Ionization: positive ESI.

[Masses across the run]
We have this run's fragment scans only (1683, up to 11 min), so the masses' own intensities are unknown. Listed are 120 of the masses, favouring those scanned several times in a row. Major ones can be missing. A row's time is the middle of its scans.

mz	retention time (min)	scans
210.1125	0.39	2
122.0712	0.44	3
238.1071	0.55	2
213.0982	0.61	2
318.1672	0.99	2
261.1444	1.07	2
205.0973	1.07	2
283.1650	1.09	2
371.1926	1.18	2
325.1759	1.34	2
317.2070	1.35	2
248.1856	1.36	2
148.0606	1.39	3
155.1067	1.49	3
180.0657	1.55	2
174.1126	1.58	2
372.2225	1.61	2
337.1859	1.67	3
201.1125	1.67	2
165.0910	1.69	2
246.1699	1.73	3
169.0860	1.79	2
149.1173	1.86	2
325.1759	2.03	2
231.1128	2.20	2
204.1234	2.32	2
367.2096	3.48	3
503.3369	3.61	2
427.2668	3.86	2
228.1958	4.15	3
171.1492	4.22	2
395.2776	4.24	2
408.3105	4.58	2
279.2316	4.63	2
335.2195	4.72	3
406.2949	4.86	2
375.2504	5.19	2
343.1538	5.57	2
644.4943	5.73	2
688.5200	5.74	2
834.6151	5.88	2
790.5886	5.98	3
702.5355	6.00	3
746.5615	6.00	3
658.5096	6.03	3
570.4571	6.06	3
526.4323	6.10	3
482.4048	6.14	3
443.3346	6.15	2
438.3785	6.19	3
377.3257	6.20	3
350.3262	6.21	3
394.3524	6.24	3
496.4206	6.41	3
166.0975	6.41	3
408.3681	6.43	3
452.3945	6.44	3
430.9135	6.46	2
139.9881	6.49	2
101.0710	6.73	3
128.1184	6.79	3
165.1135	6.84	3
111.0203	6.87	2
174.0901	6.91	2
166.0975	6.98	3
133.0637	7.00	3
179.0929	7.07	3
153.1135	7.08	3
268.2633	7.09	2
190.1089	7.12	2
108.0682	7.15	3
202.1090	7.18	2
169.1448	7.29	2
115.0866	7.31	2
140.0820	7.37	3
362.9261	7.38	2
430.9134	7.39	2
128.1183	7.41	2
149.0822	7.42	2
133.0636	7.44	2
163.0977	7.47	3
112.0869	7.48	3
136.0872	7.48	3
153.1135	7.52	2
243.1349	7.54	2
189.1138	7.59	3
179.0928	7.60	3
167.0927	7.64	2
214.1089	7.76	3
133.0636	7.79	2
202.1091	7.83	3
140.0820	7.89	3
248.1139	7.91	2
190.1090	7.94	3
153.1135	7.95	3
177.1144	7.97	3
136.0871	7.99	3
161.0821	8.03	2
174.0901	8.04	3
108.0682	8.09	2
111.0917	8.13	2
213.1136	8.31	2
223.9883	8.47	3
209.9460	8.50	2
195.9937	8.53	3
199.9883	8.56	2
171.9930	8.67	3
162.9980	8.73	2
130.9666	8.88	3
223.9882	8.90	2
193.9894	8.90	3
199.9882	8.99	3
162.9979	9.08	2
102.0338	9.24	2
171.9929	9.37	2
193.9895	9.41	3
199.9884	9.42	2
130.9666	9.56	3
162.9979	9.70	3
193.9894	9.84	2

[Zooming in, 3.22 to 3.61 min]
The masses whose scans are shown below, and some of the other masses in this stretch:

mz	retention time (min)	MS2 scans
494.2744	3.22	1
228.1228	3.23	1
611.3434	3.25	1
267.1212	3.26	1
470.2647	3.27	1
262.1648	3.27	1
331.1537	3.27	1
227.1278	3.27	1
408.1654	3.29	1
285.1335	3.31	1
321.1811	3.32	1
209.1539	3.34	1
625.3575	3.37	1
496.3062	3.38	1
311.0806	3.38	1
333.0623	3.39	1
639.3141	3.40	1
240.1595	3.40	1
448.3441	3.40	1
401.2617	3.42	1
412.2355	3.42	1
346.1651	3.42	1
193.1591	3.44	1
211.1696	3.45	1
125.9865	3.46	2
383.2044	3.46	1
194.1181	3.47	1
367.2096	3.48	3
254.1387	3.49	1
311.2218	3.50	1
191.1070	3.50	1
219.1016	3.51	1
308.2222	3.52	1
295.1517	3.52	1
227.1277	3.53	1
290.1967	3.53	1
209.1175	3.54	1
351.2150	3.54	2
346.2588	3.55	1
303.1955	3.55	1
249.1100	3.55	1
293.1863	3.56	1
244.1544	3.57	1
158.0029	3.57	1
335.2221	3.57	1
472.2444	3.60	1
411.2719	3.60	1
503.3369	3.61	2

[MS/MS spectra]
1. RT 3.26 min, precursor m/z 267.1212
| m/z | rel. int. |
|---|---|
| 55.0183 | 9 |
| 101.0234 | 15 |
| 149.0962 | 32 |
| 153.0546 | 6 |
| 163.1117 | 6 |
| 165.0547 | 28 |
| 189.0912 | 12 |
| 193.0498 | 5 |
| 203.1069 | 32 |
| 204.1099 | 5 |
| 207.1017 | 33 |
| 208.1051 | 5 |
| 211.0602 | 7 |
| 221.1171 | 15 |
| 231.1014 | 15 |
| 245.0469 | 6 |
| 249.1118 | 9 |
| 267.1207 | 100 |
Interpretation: Ion formula probably C12H20NaO5+. This scan alone may not settle the call.
Peak assignments: 267.1207 = precursor; 207.1017 = C12H15O3+; 189.0912 = C12H13O2+; 165.0547 = C9H9O3+; 163.1117 = C11H15O+; 153.0546 = C8H9O3+; 149.0962 = C10H13O+; 101.0234 = C4H5O3+; 55.0183 = C3H3O+

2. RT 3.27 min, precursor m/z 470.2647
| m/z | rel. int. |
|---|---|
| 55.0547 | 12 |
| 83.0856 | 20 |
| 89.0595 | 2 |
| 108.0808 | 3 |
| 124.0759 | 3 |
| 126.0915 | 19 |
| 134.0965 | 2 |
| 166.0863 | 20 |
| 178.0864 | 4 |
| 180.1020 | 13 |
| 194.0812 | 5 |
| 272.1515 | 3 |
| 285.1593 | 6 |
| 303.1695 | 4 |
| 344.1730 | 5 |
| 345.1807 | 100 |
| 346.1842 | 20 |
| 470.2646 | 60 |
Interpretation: Ion formula probably C26H36N3O5+. Possibly formed in the source.
Peak assignments: 470.2646 = precursor; 345.1807 = C19H25N2O4+; 285.1593 = C17H21N2O2+; 194.0812 = C10H12NO3+; 180.1020 = C10H14NO2+; 178.0864 = C10H12NO2+; 166.0863 = C9H12NO2+; 126.0915 = C7H12NO+; 83.0856 = C6H11+; 55.0547 = C4H7+

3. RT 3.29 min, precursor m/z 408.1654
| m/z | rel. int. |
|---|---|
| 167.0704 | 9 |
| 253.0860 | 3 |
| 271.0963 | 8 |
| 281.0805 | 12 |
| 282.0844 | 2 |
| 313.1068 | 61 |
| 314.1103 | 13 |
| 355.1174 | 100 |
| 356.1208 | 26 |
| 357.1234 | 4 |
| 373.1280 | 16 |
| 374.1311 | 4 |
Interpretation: [M+NH4]+ of C20H22O8; best candidate, uncertain: COc1cc(CCC(=O)O)cc(-c2cc(CCC(=O)O)cc(OC)c2O)c1O. Class: Phenylpropanoic acids.
Peak assignments: 373.1280 = C20H21O7+ (H2O + NH3 lost); 355.1174 = C20H19O6+ (2 H2O + NH3 lost); 313.1068 = C18H17O5+; 281.0805 = C17H13O4+; 271.0963 = C16H15O4+; 167.0704 = C9H11O3+
Ranked candidates for C20H22O8 [M+NH4]+: COc1cc(CCC(=O)O)cc(-c2cc(CCC(=O)O)cc(OC)c2O)c1O (0.63); something else (0.37)

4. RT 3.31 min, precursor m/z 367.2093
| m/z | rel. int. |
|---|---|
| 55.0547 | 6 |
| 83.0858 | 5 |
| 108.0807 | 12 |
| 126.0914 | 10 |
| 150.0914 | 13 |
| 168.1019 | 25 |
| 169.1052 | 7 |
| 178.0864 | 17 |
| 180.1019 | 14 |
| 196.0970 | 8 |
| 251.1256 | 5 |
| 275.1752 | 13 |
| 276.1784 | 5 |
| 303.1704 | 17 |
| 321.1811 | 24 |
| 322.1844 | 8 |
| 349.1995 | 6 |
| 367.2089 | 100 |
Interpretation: Ion formula probably C18H32NaO6+. This scan alone may not settle the call. Some main peaks are unassigned, so the spectrum may be mixed.

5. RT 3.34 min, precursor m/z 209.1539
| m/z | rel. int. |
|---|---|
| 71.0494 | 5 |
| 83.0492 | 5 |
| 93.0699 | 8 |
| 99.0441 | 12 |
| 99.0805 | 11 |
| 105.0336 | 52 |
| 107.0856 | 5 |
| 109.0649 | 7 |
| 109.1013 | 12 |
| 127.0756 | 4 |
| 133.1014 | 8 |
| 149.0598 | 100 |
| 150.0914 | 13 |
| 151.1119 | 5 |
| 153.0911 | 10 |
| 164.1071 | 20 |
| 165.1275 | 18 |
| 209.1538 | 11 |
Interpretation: Ion C13H21O2+, likely [M+H]+ of C13H20O2; structure open. Some main peaks are unassigned, so the spectrum may be mixed.

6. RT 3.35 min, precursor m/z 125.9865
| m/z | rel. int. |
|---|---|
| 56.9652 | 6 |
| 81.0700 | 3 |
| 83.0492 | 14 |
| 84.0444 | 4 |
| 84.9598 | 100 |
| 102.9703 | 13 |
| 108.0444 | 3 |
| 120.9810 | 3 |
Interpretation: Likely calcium adduct ion: CaC3H4NO2+.

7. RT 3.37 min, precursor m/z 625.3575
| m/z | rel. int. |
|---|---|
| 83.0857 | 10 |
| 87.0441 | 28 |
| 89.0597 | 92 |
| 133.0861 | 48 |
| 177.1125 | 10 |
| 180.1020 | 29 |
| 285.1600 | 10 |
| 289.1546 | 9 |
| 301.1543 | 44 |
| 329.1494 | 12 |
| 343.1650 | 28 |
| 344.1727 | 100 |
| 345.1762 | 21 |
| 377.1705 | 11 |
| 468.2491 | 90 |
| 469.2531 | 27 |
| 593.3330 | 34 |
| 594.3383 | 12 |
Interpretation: Ion formula probably C34H49N4O7+. This scan alone may not settle the call.
Peak assignments: 593.3330 = C33H45N4O6+ (CH4O lost); 468.2491 = C26H34N3O5+; 377.1705 = C19H25N2O6+; 344.1727 = C19H24N2O4+•; 343.1650 = C19H23N2O4+; 329.1494 = C18H21N2O4+; 301.1543 = C17H21N2O3+; 289.1546 = C16H21N2O3+; 285.1600 = C17H21N2O2+; 180.1020 = C10H14NO2+; 87.0441 = C4H7O2+; 83.0857 = C6H11+

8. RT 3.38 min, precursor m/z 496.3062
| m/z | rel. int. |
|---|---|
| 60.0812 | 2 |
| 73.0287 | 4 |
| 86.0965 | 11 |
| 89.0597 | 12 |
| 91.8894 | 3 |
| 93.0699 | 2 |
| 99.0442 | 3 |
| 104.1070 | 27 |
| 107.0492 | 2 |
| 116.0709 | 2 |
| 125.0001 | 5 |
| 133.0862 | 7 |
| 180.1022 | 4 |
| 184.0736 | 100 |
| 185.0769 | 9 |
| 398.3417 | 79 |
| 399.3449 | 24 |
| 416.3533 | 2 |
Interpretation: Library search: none. Formula: undetermined. Fragments with one fitting formula: 133.0862 C6H13O3+, 104.1070 C5H14NO+, 89.0597 C4H9O2+, 86.0965 C5H12N+. Commonly read as 104.1070 (choline), though other structures fit.

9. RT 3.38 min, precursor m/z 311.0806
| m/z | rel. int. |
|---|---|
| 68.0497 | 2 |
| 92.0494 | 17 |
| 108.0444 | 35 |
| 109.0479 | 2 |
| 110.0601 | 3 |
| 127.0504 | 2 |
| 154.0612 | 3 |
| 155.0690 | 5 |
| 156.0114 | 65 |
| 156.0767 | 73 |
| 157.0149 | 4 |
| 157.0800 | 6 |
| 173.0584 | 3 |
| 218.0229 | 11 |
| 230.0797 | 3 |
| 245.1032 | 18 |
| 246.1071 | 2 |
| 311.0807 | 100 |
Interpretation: Level 2: Sulfadimethoxine | C12H14N4O4S | [M+H]+ | COc1cc(NS(=O)(=O)c2ccc(N)cc2)nc(OC)n1 Could also be Sulfadoxine (COc1ncnc(NS(=O)(=O)c2ccc(N)cc2)c1OC). Compound class: Benzenoids > Benzene and substituted derivatives.
Peak assignments: 311.0807 = precursor; 245.1032 = C12H13N4O2+ (H2O2S lost); 218.0229 = C6H8N3O4S+ (C6H7N lost); 156.0767 = C6H10N3O2+; 156.0114 = C6H6NO2S+; 154.0612 = C6H8N3O2+; 127.0504 = C5H7N2O2+; 110.0601 = C6H8NO+; 108.0444 = C6H6NO+; 92.0494 = C6H6N+

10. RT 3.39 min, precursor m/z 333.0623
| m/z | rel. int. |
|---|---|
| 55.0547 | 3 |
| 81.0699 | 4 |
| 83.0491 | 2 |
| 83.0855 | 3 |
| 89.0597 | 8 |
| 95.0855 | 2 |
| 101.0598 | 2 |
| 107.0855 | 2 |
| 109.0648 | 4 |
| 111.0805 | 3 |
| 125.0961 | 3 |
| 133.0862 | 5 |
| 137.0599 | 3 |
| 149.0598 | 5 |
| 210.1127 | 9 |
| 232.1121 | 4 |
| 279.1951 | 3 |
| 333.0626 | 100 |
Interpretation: Elutes with scan 9, and the two masses fit one molecule, C12H14N4O4S, as [M+H]+ there and [M+Na]+ here. So this ion is probably C12H14N4NaO4S+.
Peak assignments: 333.0626 = precursor; 149.0598 = C9H9O2+; 137.0599 = C8H9O2+; 125.0961 = C8H13O+; 111.0805 = C7H11O+; 109.0648 = C7H9O+; 107.0855 = C8H11+; 101.0598 = C5H9O2+; 95.0855 = C7H11+; 89.0597 = C4H9O2+; 83.0855 = C6H11+; 83.0491 = C5H7O+; 81.0699 = C6H9+; 55.0547 = C4H7+

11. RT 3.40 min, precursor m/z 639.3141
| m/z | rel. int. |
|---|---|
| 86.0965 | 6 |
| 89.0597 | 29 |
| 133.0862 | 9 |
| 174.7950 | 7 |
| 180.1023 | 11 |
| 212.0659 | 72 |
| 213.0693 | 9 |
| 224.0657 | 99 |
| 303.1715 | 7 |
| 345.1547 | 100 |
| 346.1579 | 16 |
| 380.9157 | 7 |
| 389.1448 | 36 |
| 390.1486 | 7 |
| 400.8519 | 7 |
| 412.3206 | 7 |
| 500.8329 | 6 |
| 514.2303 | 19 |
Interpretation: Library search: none. Formula: undetermined. Fragments with one fitting formula: 133.0862 C6H13O3+, 89.0597 C4H9O2+, 86.0965 C5H12N+. Commonly read as 89.0597 (polyethylene glycol unit), though other structures fit.

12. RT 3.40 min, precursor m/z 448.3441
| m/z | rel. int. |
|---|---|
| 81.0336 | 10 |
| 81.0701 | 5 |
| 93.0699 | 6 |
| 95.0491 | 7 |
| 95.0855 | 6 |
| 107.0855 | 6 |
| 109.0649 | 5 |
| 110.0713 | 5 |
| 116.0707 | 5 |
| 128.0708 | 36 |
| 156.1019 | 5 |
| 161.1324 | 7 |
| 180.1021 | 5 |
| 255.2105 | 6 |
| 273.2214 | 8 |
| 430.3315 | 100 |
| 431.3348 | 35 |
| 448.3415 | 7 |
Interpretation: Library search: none. Formula: undetermined. Fragments with one fitting formula: 161.1324 C12H17+, 128.0708 C6H10NO2+, 116.0707 C5H10NO2+, 109.0649 C7H9O+, 107.0855 C8H11+, 95.0855 C7H11+, 95.0491 C6H7O+, 93.0699 C7H9+, 81.0701 C6H9+, 81.0336 C5H5O+.

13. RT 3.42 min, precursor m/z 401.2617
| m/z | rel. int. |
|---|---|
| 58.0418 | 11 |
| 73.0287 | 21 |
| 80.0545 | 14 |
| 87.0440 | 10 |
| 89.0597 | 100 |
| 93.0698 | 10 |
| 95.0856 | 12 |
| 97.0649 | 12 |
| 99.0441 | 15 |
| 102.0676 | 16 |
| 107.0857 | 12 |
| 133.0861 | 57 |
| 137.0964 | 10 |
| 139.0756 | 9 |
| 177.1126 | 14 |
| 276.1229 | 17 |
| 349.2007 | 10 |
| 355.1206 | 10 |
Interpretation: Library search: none. Formula: undetermined. Fragments with one fitting formula: 139.0756 C8H11O2+, 137.0964 C9H13O+, 133.0861 C6H13O3+, 107.0857 C8H11+, 99.0441 C5H7O2+, 97.0649 C6H9O+, 95.0856 C7H11+, 93.0698 C7H9+, 89.0597 C4H9O2+, 87.0440 C4H7O2+, 73.0287 C3H5O2+. Commonly read as 133.0861 (polyethylene glycol unit), 89.0597 (polyethylene glycol unit), though other structures fit.

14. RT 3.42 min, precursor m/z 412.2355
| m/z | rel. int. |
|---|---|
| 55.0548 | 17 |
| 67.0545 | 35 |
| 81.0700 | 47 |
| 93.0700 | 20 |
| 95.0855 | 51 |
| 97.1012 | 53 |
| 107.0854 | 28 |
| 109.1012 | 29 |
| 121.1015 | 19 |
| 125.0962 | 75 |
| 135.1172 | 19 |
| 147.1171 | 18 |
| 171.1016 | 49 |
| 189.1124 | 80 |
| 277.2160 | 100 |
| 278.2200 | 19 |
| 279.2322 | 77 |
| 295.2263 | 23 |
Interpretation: Ion formula probably C18H38NO7S+.
Peak assignments: 189.1124 = C9H17O4+; 171.1016 = C9H15O3+; 147.1171 = C11H15+; 135.1172 = C10H15+; 125.0962 = C8H13O+; 121.1015 = C9H13+; 109.1012 = C8H13+; 107.0854 = C8H11+; 97.1012 = C7H13+; 95.0855 = C7H11+; 93.0700 = C7H9+; 81.0700 = C6H9+; 67.0545 = C5H7+; 55.0548 = C4H7+

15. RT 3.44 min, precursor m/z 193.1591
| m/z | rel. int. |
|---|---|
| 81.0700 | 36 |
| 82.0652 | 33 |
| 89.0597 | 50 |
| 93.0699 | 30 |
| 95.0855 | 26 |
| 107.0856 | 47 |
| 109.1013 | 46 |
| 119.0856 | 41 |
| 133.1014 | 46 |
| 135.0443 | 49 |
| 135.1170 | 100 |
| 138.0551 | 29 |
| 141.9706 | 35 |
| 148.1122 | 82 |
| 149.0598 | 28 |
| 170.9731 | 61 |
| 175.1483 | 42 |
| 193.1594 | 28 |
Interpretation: Ion formula probably C13H21O+.
Peak assignments: 193.1594 = precursor; 175.1483 = C13H19+ (H2O lost); 135.1170 = C10H15+ (C3H6O lost); 133.1014 = C10H13+ (C3H8O lost); 119.0856 = C9H11+ (C4H10O lost); 109.1013 = C8H13+ (C5H8O lost); 107.0856 = C8H11+ (C5H10O lost); 95.0855 = C7H11+ (C6H10O lost); 93.0699 = C7H9+; 81.0700 = C6H9+

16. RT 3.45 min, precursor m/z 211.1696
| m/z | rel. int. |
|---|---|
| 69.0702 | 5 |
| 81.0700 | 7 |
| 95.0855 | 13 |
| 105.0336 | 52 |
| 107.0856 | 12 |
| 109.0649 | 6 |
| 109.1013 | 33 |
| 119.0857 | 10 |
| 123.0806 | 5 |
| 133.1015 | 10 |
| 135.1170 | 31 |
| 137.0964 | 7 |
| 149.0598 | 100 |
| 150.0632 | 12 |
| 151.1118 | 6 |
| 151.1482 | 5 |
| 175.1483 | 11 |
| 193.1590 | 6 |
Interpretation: Ion C13H23O2+, likely [M+H]+ of C13H22O2; structure open.

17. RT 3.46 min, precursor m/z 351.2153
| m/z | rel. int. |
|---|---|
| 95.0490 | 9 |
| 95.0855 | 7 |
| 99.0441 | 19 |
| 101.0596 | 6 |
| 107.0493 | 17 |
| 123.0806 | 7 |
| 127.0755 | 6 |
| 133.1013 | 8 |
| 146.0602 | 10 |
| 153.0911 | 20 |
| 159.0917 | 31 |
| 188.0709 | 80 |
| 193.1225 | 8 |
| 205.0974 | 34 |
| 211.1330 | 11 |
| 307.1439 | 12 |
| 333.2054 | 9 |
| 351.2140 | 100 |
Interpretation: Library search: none. Formula: undetermined. Neutral losses: H2O to 333.2054. Fragments with one fitting formula: 159.0917 C10H11N2+, 153.0911 C9H13O2+, 133.1013 C10H13+, 127.0755 C7H11O2+, 123.0806 C8H11O+, 107.0493 C7H7O+, 101.0596 C5H9O2+, 99.0441 C5H7O2+, 95.0855 C7H11+, 95.0490 C6H7O+. Commonly read as 159.0917 (tryptophan immonium), though other structures fit.

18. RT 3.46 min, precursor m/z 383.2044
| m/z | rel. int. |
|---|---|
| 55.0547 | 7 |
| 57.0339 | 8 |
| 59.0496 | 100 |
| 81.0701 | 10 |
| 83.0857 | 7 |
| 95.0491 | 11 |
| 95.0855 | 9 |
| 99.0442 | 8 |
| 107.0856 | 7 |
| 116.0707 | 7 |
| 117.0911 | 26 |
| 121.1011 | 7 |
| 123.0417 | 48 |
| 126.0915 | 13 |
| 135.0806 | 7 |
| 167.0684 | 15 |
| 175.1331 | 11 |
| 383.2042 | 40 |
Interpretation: Ion formula probably C18H32NaO7+. This ion alone may not settle the call.
Peak assignments: 383.2042 = precursor; 175.1331 = C9H19O3+; 167.0684 = C7H12NaO3+; 135.0806 = C9H11O+; 123.0417 = C5H8NaO2+; 121.1011 = C9H13+; 117.0911 = C6H13O2+; 107.0856 = C8H11+; 99.0442 = C5H7O2+; 95.0855 = C7H11+; 95.0491 = C6H7O+; 83.0857 = C6H11+; 81.0701 = C6H9+; 59.0496 = C3H7O+; 57.0339 = C3H5O+; 55.0547 = C4H7+

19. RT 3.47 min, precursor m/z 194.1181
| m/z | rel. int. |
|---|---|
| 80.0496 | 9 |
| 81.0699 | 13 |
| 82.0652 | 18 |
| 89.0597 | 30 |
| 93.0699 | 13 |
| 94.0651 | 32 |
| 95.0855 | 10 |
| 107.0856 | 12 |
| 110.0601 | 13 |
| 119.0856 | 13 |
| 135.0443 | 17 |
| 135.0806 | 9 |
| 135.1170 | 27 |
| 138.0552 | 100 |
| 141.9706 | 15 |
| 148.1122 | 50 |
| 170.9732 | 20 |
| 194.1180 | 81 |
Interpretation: Ion C11H16NO2+, likely [M+H]+ of C11H15NO2; structure open.
Peak assignments: 194.1180 = precursor; 148.1122 = C10H14N+ (CH2O2 lost); 138.0552 = C7H8NO2+ (C4H8 lost); 135.1170 = C10H15+ (CHNO2 lost); 135.0806 = C9H11O+ (C2H5NO lost); 135.0443 = C8H7O2+ (C3H9N lost); 119.0856 = C9H11+ (C2H5NO2 lost); 110.0601 = C6H8NO+ (C5H8O lost); 107.0856 = C8H11+ (C3H5NO2 lost); 95.0855 = C7H11+ (C4H5NO2 lost); 94.0651 = C6H8N+; 93.0699 = C7H9+; 82.0652 = C5H8N+; 81.0699 = C6H9+; 80.0496 = C5H6N+

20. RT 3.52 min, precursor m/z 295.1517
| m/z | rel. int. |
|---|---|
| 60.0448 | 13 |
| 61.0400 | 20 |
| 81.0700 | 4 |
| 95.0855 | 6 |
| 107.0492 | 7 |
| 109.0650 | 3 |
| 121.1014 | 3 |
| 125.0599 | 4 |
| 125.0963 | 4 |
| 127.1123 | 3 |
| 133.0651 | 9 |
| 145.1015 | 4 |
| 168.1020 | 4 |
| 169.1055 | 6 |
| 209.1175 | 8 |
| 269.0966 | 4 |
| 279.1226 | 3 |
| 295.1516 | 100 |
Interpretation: Ion C14H24NaO5+, likely [M+Na]+ of C14H24O5; structure open. This ion alone may not settle the call.
Peak assignments: 295.1516 = precursor; 209.1175 = C12H17O3+; 145.1015 = C11H13+; 133.0651 = C9H9O+; 127.1123 = C8H15O+; 125.0963 = C8H13O+; 125.0599 = C7H9O2+; 121.1014 = C9H13+; 109.0650 = C7H9O+; 107.0492 = C7H7O+; 95.0855 = C7H11+; 81.0700 = C6H9+

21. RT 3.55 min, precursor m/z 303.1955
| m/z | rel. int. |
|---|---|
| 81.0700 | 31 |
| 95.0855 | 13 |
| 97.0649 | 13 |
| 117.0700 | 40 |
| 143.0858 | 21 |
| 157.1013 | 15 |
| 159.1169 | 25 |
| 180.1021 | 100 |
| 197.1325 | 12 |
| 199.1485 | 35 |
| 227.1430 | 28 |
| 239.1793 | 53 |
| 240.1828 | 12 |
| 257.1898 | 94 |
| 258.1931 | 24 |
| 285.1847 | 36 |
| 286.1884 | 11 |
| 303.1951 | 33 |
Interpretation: Ion C19H27O3+, likely [M+H]+ of C19H26O3; structure open.
Peak assignments: 303.1951 = precursor; 285.1847 = C19H25O2+ (H2O lost); 257.1898 = C18H25O+ (CH2O2 lost); 239.1793 = C18H23+ (CH2O2 + H2O lost); 227.1430 = C16H19O+ (C3H8O2 lost); 199.1485 = C15H19+; 197.1325 = C15H17+; 159.1169 = C12H15+; 157.1013 = C12H13+; 143.0858 = C11H11+; 117.0700 = C9H9+; 97.0649 = C6H9O+; 95.0855 = C7H11+; 81.0700 = C6H9+

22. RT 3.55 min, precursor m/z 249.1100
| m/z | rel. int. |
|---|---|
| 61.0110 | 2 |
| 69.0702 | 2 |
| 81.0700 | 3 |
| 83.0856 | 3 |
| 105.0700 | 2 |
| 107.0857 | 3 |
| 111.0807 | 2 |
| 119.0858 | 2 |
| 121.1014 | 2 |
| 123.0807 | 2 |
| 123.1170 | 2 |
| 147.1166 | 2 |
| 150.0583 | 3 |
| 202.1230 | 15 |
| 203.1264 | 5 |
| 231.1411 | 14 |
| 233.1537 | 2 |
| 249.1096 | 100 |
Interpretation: Ion formula probably C12H18NaO4+. This scan alone may not settle the call.

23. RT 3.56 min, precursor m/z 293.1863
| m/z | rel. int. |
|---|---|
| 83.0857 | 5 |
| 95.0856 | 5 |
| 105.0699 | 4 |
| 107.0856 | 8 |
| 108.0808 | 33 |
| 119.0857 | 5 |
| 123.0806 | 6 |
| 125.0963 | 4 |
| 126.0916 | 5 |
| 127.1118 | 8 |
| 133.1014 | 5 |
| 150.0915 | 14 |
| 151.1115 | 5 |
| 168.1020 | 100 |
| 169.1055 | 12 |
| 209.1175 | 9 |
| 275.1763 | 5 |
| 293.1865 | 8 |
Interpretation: The ion is C16H25N2O3+. This scan alone may not settle the call.
Peak assignments: 293.1865 = precursor; 275.1763 = C16H23N2O2+ (H2O lost); 209.1175 = C12H17O3+ (C4H8N2 lost); 168.1020 = C9H14NO2+; 151.1115 = C10H15O+; 150.0915 = C9H12NO+; 133.1014 = C10H13+; 127.1118 = C8H15O+; 126.0916 = C7H12NO+; 125.0963 = C8H13O+; 123.0806 = C8H11O+; 119.0857 = C9H11+; 108.0808 = C7H10N+; 107.0856 = C8H11+; 105.0699 = C8H9+; 95.0856 = C7H11+; 83.0857 = C6H11+

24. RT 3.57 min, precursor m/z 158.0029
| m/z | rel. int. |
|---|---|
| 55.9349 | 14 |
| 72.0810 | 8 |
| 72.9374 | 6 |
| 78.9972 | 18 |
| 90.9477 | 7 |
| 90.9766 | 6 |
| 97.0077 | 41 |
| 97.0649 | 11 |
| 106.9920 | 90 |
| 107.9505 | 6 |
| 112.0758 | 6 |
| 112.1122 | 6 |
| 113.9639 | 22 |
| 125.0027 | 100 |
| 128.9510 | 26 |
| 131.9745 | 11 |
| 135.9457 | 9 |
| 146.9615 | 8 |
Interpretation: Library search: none. Formula: undetermined.

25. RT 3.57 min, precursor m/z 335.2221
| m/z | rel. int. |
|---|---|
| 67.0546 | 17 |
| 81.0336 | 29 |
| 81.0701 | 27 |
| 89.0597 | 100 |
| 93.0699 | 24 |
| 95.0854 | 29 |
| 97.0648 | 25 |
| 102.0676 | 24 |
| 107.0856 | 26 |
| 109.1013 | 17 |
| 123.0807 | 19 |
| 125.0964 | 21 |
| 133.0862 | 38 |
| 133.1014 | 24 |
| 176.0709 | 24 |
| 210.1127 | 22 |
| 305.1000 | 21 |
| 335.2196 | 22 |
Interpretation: Ion C20H31O4+, likely [M+H]+ of C20H30O4; structure open.
Peak assignments: 335.2196 = precursor; 133.1014 = C10H13+; 125.0964 = C8H13O+; 123.0807 = C8H11O+; 109.1013 = C8H13+; 107.0856 = C8H11+; 97.0648 = C6H9O+; 95.0854 = C7H11+; 93.0699 = C7H9+; 81.0701 = C6H9+; 81.0336 = C5H5O+; 67.0546 = C5H7+

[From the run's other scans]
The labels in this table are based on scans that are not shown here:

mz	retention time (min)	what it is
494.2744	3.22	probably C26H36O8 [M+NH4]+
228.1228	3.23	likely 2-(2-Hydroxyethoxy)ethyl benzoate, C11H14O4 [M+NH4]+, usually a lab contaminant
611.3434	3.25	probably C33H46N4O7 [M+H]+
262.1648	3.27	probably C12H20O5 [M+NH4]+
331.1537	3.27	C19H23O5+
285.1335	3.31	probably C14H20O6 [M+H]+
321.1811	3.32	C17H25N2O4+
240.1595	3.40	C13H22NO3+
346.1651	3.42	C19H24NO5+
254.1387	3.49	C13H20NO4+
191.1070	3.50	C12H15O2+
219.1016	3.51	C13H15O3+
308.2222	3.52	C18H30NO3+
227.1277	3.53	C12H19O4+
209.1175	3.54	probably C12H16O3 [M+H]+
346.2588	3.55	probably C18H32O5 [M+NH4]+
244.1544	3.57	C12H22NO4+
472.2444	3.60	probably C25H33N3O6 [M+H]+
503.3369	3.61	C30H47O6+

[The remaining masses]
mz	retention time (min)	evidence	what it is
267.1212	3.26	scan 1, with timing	probably [M+Na]+ of the molecule that gives 262.1648 (C12H20O5)
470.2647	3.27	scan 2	tentatively C26H36N3O5+
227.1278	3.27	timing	probably [M+H-H2O]+ of the molecule that gives 262.1648 (C12H20O5)
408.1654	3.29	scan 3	tentatively COc1cc(CCC(=O)O)cc(-c2cc(CCC(=O)O)cc(OC)c2O)c1O, C20H22O8 [M+NH4]+
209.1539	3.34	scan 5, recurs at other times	probably C13H20O2 [M+H]+ (the spectrum may be mixed) (perhaps background, or a peak's tail)
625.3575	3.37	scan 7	tentatively C34H49N4O7+
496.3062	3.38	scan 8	unknown
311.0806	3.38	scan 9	putatively Sulfadimethoxine or an isomer, C12H14N4O4S [M+H]+, often an added standard
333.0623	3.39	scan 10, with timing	probably [M+Na]+ of the molecule that gives 311.0806 (putatively Sulfadimethoxine or an isomer), often an added standard
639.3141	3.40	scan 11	unknown
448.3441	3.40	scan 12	unknown
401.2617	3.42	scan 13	unknown
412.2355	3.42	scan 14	tentatively C18H38NO7S+
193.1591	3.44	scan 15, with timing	probably [M+H-H2O]+ of the molecule that gives 211.1696 (C13H22O2)
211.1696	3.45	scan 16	probably C13H22O2 [M+H]+
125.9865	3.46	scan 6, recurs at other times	probably a calcium adduct ion (perhaps background, or a peak's tail)
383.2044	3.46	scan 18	tentatively C18H32NaO7+
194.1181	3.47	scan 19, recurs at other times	probably C11H15NO2 [M+H]+ (perhaps background, or a peak's tail)
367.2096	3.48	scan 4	tentatively C18H32NaO6+ (the spectrum may be mixed)
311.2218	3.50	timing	probably [M+H-H2O]+ of the molecule that gives 346.2588 (C18H32O5)
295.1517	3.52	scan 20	probably C14H24O5 [M+Na]+
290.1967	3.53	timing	probably [M+NH4]+ of the molecule that gives 295.1517 (C14H24O5)
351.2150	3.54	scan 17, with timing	probably [M+Na]+ of the molecule that gives 346.2588 (C18H32O5)
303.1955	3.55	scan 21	probably C19H26O3 [M+H]+
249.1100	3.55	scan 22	tentatively C12H18NaO4+
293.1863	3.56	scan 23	probably C16H25N2O3+
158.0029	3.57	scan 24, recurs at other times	unknown (perhaps background, or a peak's tail)
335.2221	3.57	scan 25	probably C20H30O4 [M+H]+
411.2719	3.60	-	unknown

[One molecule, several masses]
- At 3.27 min, 3 masses probably come from one molecule, C12H20O5: 262.1648 [M+NH4]+, 267.1212 [M+Na]+ and 227.1278 [M+H-H2O]+.
- At 3.38 min, 2 masses probably come from one molecule, putatively Sulfadimethoxine or an isomer (C12H14N4O4S), often an added standard: 311.0806 [M+H]+ and 333.0623 [M+Na]+.
- At 3.45 min, 2 masses probably come from one molecule, C13H22O2: 211.1696 [M+H]+ and 193.1591 [M+H-H2O]+.
- At 3.52 min, 2 masses probably come from one molecule, C14H24O5: 295.1517 [M+Na]+ and 290.1967 [M+NH4]+.
- At 3.55 min, 3 masses probably come from one molecule, C18H32O5: 346.2588 [M+NH4]+, 351.2150 [M+Na]+ and 311.2218 [M+H-H2O]+.